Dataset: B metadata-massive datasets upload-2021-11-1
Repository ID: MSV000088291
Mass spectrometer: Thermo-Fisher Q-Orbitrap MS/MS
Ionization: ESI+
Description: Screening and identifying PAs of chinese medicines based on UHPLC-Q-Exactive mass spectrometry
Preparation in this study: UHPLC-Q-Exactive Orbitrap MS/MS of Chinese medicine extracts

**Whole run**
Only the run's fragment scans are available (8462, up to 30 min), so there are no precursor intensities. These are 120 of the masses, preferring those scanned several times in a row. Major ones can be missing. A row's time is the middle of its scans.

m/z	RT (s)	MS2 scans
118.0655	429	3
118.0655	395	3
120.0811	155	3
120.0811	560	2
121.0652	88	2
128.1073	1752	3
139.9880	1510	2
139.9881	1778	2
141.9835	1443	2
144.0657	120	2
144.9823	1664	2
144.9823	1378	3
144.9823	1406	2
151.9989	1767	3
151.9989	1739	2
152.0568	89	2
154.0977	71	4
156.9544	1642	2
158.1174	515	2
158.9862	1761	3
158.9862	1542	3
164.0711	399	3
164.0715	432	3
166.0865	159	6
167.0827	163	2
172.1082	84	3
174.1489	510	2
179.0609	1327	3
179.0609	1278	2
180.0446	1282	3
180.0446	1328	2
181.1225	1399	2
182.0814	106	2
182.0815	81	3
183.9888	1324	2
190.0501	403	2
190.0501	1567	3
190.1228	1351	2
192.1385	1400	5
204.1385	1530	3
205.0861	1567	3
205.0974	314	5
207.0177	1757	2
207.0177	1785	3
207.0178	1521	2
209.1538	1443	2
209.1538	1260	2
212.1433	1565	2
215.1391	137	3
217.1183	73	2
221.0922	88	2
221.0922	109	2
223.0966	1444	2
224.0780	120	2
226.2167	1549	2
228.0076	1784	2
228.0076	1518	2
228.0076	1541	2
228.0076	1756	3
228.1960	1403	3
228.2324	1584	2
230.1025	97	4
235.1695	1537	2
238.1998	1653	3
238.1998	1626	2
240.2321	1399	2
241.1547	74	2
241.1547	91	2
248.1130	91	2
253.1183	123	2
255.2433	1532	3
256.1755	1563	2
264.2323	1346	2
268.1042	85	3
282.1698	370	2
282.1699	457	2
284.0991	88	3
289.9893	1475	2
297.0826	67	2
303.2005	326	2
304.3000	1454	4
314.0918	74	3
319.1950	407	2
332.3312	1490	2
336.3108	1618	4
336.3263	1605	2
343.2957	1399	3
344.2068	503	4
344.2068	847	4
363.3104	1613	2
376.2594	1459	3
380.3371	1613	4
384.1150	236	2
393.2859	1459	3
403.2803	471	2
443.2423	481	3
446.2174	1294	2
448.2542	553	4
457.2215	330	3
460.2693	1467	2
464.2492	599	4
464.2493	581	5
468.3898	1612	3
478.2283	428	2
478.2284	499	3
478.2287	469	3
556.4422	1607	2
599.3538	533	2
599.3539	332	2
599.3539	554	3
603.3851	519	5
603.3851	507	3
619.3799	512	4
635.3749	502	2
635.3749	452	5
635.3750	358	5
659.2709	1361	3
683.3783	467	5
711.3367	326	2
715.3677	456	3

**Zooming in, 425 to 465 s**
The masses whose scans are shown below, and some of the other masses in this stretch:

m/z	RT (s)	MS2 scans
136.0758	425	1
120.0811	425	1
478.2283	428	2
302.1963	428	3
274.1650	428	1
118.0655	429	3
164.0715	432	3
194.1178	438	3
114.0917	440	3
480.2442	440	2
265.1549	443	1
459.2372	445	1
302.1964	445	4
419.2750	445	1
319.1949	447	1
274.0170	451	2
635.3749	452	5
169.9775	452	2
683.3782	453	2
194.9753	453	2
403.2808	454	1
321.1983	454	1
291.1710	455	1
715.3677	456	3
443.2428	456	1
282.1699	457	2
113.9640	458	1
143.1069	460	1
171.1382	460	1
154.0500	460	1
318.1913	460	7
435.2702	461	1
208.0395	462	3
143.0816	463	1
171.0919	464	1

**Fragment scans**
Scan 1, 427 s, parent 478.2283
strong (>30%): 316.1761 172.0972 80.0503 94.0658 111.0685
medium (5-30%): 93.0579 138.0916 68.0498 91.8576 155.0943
C21H36NO11+; most likely C21H35NO11 as [M+H]+. No structure assigned. (p = 0.96).
Annotated peaks: 316.1761 C15H26NO6+; 172.0972 C8H14NO3+; 138.0916 C8H12NO+; 94.0658 C6H8N+; 93.0579 C6H7N+•; 80.0503 C5H6N+; 68.0498 C4H6N+

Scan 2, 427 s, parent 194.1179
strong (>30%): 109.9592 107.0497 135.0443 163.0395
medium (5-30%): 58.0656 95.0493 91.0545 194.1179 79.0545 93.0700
C11H16NO2+; most likely C11H15NO2 as [M+H]+. No structure assigned. (p = 0.80).
Annotated peaks: 194.1179 precursor; 135.0443 C8H7O2+; 107.0497 C7H7O+; 95.0493 C6H7O+; 93.0700 C7H9+; 91.0545 C7H7+; 79.0545 C6H7+; 58.0656 C3H8N+

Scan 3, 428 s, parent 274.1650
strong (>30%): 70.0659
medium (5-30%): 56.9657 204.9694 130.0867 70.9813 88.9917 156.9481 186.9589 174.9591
Ion formula probably C13H24NO5+. (p = 0.65).
Annotated peaks: 130.0867 C6H12NO2+; 70.0659 C4H8N+

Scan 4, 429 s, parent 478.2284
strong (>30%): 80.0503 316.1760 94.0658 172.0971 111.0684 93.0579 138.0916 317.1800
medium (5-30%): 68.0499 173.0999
C21H36NO11+; most likely C21H35NO11 as [M+H]+. No structure assigned. (p = 0.96).
Annotated peaks: 316.1760 C15H26NO6+; 172.0971 C8H14NO3+; 138.0916 C8H12NO+; 94.0658 C6H8N+; 93.0579 C6H7N+•; 80.0503 C5H6N+; 68.0499 C4H6N+

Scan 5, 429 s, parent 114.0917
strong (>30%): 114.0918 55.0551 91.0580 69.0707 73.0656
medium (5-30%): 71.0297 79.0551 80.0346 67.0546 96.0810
Ion formula C6H12NO+; adduct and structure open. (p = 0.99).
Annotated peaks: 114.0918 precursor; 96.0810 C6H10N+; 79.0551 C6H7+; 73.0656 C4H9O+; 69.0707 C5H9+; 67.0546 C5H7+; 55.0551 C4H7+

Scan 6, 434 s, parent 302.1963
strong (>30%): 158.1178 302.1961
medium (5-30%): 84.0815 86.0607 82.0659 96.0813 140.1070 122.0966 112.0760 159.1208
C15H28NO5+; most likely C15H27NO5 as [M+H]+. No structure assigned. (p = 0.99). Likely class: Pyrrolizidines.
Structure candidates for C15H27NO5 [M+H]+, most likely first: 0.34 Megalanthonine, CC(C)C(O)(C(=O)OCC1CCN2CCC(O)C12)C(C)O; 0.22 Trachelanthine, CC(C)C(O)(C(=O)OCC1CC[N+]2([O-])CCCC12)C(C)O; 0.03 CC(C)C(O)(C(=O)OC1CCN2CCC(CO)C12)C(C)O; 0.03 CC(C)C(O)(CO)CC(=O)OCC1CCN2CCC(O)C12; 0.38 none of these
Annotated peaks: 302.1961 precursor; 158.1178 C8H16NO2+; 140.1070 C8H14NO+; 122.0966 C8H12N+; 112.0760 C6H10NO+; 96.0813 C6H10N+; 86.0607 C4H8NO+; 84.0815 C5H10N+; 82.0659 C5H8N+

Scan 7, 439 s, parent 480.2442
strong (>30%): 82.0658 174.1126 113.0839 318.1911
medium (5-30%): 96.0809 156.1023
Ion formula C21H38NO11+; adduct and structure open. (p = 0.97).
Annotated peaks: 318.1911 C15H28NO6+; 174.1126 C8H16NO3+; 156.1023 C8H14NO2+; 96.0809 C6H10N+; 82.0658 C5H8N+

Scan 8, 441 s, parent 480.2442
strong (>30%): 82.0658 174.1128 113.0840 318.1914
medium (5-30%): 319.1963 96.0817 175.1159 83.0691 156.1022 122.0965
C21H38NO11+; most likely C21H37NO11 as [M+H]+. No structure assigned. (p = 0.96).
Annotated peaks: 318.1914 C15H28NO6+; 174.1128 C8H16NO3+; 156.1022 C8H14NO2+; 122.0965 C8H12N+; 96.0817 C6H10N+; 82.0658 C5H8N+

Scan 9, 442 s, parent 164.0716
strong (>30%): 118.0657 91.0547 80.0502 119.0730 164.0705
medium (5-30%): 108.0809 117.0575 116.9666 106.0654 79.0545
Ion formula C9H10NO2+; adduct and structure open. (p = 0.92).
Annotated peaks: 164.0705 precursor; 119.0730 C8H9N+•; 118.0657 C8H8N+; 117.0575 C8H7N+•; 108.0809 C7H10N+; 106.0654 C7H8N+; 91.0547 C7H7+; 80.0502 C5H6N+; 79.0545 C6H7+

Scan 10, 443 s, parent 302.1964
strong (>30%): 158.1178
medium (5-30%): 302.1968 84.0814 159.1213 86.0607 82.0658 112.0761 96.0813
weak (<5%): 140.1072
Level 3: C15H27NO5 | [M+H]+ | Trachelanthine or isomer | CC(C)C(O)(C(=O)OCC1CC[N+]2([O-])CCCC12)C(C)O.
Annotated peaks: 302.1968 precursor; 158.1178 C8H16NO2+; 140.1072 C8H14NO+; 84.0814 C5H10N+

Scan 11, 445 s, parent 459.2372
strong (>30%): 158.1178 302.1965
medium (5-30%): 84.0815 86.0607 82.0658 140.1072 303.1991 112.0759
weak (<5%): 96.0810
By mass alone: 158.1178 C8H16NO2+, 140.1072 C8H14NO+, 112.0759 C6H10NO+, 86.0607 C4H8NO+, 82.0658 C5H8N+.

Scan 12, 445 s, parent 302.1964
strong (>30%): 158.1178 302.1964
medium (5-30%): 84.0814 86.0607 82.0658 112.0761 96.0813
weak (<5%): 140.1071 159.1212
C15H28NO5+; most likely C15H27NO5 as [M+H]+. No structure assigned. (p = 0.97).
Structure candidates for C15H27NO5 [M+H]+, most likely first: 0.34 Megalanthonine, CC(C)C(O)(C(=O)OCC1CCN2CCC(O)C12)C(C)O; 0.22 Trachelanthine, CC(C)C(O)(C(=O)OCC1CC[N+]2([O-])CCCC12)C(C)O; 0.03 CC(C)C(O)(C(=O)OC1CCN2CCC(CO)C12)C(C)O; 0.03 CC(C)C(O)(CO)CC(=O)OCC1CCN2CCC(O)C12; 0.38 none of these
Annotated peaks: 302.1964 precursor; 158.1178 C8H16NO2+; 140.1071 C8H14NO+; 112.0761 C6H10NO+; 96.0813 C6H10N+; 86.0607 C4H8NO+; 84.0814 C5H10N+; 82.0658 C5H8N+

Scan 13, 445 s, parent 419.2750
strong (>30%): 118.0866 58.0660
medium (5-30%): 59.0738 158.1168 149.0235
By mass alone: 149.0235 C8H5O3+, 118.0866 C5H12NO2+.

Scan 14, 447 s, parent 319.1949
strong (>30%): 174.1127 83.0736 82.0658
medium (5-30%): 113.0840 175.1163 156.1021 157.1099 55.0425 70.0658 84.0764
C15H28NO6+; most likely C15H27NO6 as [M+H]+. No structure assigned. (p = 0.92) Likely class: Pyrrolizidines. The selected precursor is its M+1 isotope peak.

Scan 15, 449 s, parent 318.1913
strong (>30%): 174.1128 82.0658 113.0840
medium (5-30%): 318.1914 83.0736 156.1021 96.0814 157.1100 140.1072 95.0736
Ion formula C15H28NO6+; adduct and structure open. (p = 0.99).
Annotated peaks: 318.1914 precursor; 174.1128 C8H16NO3+; 156.1021 C8H14NO2+; 140.1072 C8H14NO+; 96.0814 C6H10N+; 82.0658 C5H8N+

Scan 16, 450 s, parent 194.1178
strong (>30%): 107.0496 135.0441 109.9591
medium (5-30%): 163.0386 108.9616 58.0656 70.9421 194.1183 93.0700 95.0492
C11H16NO2+; most likely C11H15NO2 as [M+H]+. No structure assigned. (p = 0.91).
Annotated peaks: 194.1183 precursor; 135.0441 C8H7O2+; 107.0496 C7H7O+; 95.0492 C6H7O+; 93.0700 C7H9+; 58.0656 C3H8N+

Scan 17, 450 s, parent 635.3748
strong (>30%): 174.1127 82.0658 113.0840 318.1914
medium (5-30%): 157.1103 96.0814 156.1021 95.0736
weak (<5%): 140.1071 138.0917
Ion formula C30H55N2O12+; adduct and structure open. (p = 0.98). Likely class: Pyrrolizidines.
Annotated peaks: 318.1914 C15H28NO6+; 174.1127 C8H16NO3+; 156.1021 C8H14NO2+; 140.1071 C8H14NO+; 138.0917 C8H12NO+; 96.0814 C6H10N+; 82.0658 C5H8N+

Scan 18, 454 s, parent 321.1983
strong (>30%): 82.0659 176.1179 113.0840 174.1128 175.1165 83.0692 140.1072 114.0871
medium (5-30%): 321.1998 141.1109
By mass alone: 140.1072 C8H14NO+.

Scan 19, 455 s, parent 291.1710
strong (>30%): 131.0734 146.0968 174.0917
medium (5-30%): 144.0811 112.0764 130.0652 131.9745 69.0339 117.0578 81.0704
C16H23N2O3+; most likely C16H22N2O3 as [M+H]+. No structure assigned. (p = 0.88).
Annotated peaks: 174.0917 C11H12NO+; 146.0968 C10H12N+; 144.0811 C10H10N+; 131.0734 C9H9N+•; 130.0652 C9H8N+; 112.0764 C6H10NO+; 81.0704 C6H9+; 69.0339 C4H5O+

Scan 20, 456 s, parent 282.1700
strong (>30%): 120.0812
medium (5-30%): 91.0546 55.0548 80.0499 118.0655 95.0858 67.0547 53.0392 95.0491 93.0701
C15H24NO4+; most likely C15H23NO4 as [M+H]+. No structure assigned. (p = 0.76).
Annotated peaks: 120.0812 C8H10N+; 118.0655 C8H8N+; 95.0858 C7H11+; 95.0491 C6H7O+; 93.0701 C7H9+; 91.0546 C7H7+; 80.0499 C5H6N+; 67.0547 C5H7+; 55.0548 C4H7+; 53.0392 C4H5+

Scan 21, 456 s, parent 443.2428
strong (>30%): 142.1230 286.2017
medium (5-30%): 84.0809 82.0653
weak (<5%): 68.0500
By mass alone: 142.1230 C8H16NO+, 84.0809 C5H10N+, 82.0653 C5H8N+.

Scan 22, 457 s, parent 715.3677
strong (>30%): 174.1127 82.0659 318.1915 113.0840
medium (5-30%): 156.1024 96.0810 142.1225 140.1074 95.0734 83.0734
By mass alone: 174.1127 C8H16NO3+, 156.1024 C8H14NO2+, 140.1074 C8H14NO+, 96.0810 C6H10N+.

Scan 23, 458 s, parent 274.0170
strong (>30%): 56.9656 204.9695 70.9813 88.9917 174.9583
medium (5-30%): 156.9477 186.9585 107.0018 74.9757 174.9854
Likely inorganic or metal-containing ion. (p = 0.80)

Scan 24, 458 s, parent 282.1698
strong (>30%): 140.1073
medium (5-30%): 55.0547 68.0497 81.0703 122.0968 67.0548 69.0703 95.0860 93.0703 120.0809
C15H24NO4+; most likely C15H23NO4 as [M+H]+. No structure assigned. (p = 0.86).
Structure candidates for C15H23NO4 [M+H]+, most likely first: 0.11 CC=C(C)C(=O)OC1CCN2CCC(COC(C)=O)C12; 0.04 CC=C(C)C(=O)OC1CC2CC(OC(C)=O)C(C1)N2C; 0.85 none of these
Annotated peaks: 140.1073 C8H14NO+; 122.0968 C8H12N+; 120.0809 C8H10N+; 95.0860 C7H11+; 93.0703 C7H9+; 81.0703 C6H9+; 69.0703 C5H9+; 68.0497 C4H6N+; 67.0548 C5H7+; 55.0547 C4H7+

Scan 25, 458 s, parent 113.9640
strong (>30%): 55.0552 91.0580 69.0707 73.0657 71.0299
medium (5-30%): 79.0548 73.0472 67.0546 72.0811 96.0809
Not annotated.

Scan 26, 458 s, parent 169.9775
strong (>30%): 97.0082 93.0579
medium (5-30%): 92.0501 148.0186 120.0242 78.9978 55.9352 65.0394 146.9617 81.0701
Unassigned.

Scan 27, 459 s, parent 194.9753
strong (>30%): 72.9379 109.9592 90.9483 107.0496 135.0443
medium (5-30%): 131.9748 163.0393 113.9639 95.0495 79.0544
Unknown.

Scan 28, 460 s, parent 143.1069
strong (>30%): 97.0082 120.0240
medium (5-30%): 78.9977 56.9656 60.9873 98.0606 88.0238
Ion formula probably C8H15O2+. The call may need more than this one scan. Some main peaks are unassigned, so the spectrum may be mixed.

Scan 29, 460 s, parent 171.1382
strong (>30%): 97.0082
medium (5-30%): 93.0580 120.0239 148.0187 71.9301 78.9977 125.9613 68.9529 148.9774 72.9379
C10H19O2+; most likely C10H18O2 as [M+H]+. No structure assigned. Some main peaks are unassigned, so the spectrum may be mixed.

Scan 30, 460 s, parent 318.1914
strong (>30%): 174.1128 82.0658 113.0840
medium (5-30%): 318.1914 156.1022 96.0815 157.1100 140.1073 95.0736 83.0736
[M+H]+ of C15H27NO6; a weak lead is CC(C)C(O)(C(=O)OCC1CC[N+]2([O-])CCC(O)C12)C(C)O or something close to it. (p = 0.52). Likely class: Pyrrolizidines.
Structure candidates for C15H27NO6 [M+H]+, most likely first: 0.36 CC(C)C(O)(C(=O)OCC1CC[N+]2([O-])CCC(O)C12)C(C)O; 0.15 CC(C)C(O)(C(=O)OC1CC[N+]2([O-])CCC(CO)C12)C(C)O; 0.49 none of these
Annotated peaks: 318.1914 precursor; 174.1128 C8H16NO3+; 156.1022 C8H14NO2+; 140.1073 C8H14NO+; 96.0815 C6H10N+; 82.0658 C5H8N+

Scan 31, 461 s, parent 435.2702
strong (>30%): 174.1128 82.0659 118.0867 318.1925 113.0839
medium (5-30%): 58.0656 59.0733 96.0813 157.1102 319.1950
By mass alone: 174.1128 C8H16NO3+, 118.0867 C5H12NO2+, 96.0813 C6H10N+, 58.0656 C3H8N+.

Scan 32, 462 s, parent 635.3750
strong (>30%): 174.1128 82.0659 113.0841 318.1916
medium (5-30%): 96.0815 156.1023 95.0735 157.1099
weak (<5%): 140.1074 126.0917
Ion formula C30H55N2O12+; adduct and structure open. (p = 0.98).
Annotated peaks: 318.1916 C15H28NO6+; 174.1128 C8H16NO3+; 156.1023 C8H14NO2+; 140.1074 C8H14NO+; 126.0917 C7H12NO+; 96.0815 C6H10N+; 82.0659 C5H8N+

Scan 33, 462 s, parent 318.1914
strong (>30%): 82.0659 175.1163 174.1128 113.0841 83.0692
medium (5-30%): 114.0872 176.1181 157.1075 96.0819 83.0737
[M+H]+ of C15H27NO6; a weak lead is CC(C)C(O)(C(=O)OCC1CC[N+]2([O-])CCC(O)C12)C(C)O or something close to it. (p = 0.52). Likely class: Pyrrolizidines.
Structure candidates for C15H27NO6 [M+H]+, most likely first: 0.34 CC(C)C(O)(C(=O)OCC1CC[N+]2([O-])CCC(O)C12)C(C)O; 0.15 CC(C)C(O)(C(=O)OC1CC[N+]2([O-])CCC(CO)C12)C(C)O; 0.51 none of these
Annotated peaks: 174.1128 C8H16NO3+; 96.0819 C6H10N+; 82.0659 C5H8N+

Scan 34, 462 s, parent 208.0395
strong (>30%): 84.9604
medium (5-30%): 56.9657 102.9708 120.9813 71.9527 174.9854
Likely inorganic or metal-containing ion. (p = 0.80)

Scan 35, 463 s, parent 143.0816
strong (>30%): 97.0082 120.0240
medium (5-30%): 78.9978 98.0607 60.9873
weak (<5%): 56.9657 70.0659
Ion formula probably C6H11N2O2+. Some main peaks are unassigned, so the spectrum may be mixed.

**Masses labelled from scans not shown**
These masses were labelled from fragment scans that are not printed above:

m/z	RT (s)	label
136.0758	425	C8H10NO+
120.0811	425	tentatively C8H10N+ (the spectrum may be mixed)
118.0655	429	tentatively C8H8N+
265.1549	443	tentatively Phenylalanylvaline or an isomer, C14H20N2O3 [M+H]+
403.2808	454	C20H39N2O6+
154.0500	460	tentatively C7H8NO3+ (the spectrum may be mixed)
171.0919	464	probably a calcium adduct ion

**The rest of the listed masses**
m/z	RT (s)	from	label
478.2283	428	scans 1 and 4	probably C21H35NO11 [M+H]+
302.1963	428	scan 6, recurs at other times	probably C15H27NO5 [M+H]+ (perhaps background, or a peak's tail)
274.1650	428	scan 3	tentatively C13H24NO5+
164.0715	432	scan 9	C9H10NO2+
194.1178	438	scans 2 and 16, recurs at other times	probably C11H15NO2 [M+H]+ (perhaps background, or a peak's tail)
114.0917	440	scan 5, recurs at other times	C6H12NO+ (perhaps background, or a peak's tail)
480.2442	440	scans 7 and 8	probably C21H37NO11 [M+H]+
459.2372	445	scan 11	unlabelled
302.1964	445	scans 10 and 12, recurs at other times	tentatively Trachelanthine or an isomer, C15H27NO5 [M+H]+ (perhaps background, or a peak's tail)
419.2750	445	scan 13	unlabelled
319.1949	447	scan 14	perhaps an isotope peak of C15H28NO6+
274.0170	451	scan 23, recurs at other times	probably an inorganic or metal-containing ion (perhaps background, or a peak's tail)
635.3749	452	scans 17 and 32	C30H55N2O12+
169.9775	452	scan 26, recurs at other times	unlabelled (perhaps background, or a peak's tail)
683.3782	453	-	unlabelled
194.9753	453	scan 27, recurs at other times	unlabelled (perhaps background, or a peak's tail)
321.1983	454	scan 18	unlabelled
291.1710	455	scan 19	probably C16H22N2O3 [M+H]+
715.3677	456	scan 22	unlabelled
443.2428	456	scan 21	unlabelled
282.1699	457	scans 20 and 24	probably C15H23NO4 [M+H]+
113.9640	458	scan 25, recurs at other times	unlabelled (perhaps background, or a peak's tail)
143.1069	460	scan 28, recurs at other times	tentatively C8H15O2+ (the spectrum may be mixed) (perhaps background, or a peak's tail)
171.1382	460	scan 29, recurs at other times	probably C10H18O2 [M+H]+ (the spectrum may be mixed) (perhaps background, or a peak's tail)
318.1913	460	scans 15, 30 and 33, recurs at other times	tentatively CC(C)C(O)(C(=O)OCC1CC[N+]2([O-])CCC(O)C12)C(C)O or an isomer, C15H27NO6 [M+H]+ (perhaps background, or a peak's tail)
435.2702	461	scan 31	unlabelled
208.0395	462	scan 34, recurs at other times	probably an inorganic or metal-containing ion (perhaps background, or a peak's tail)
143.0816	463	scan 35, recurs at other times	tentatively C6H11N2O2+ (the spectrum may be mixed) (perhaps background, or a peak's tail)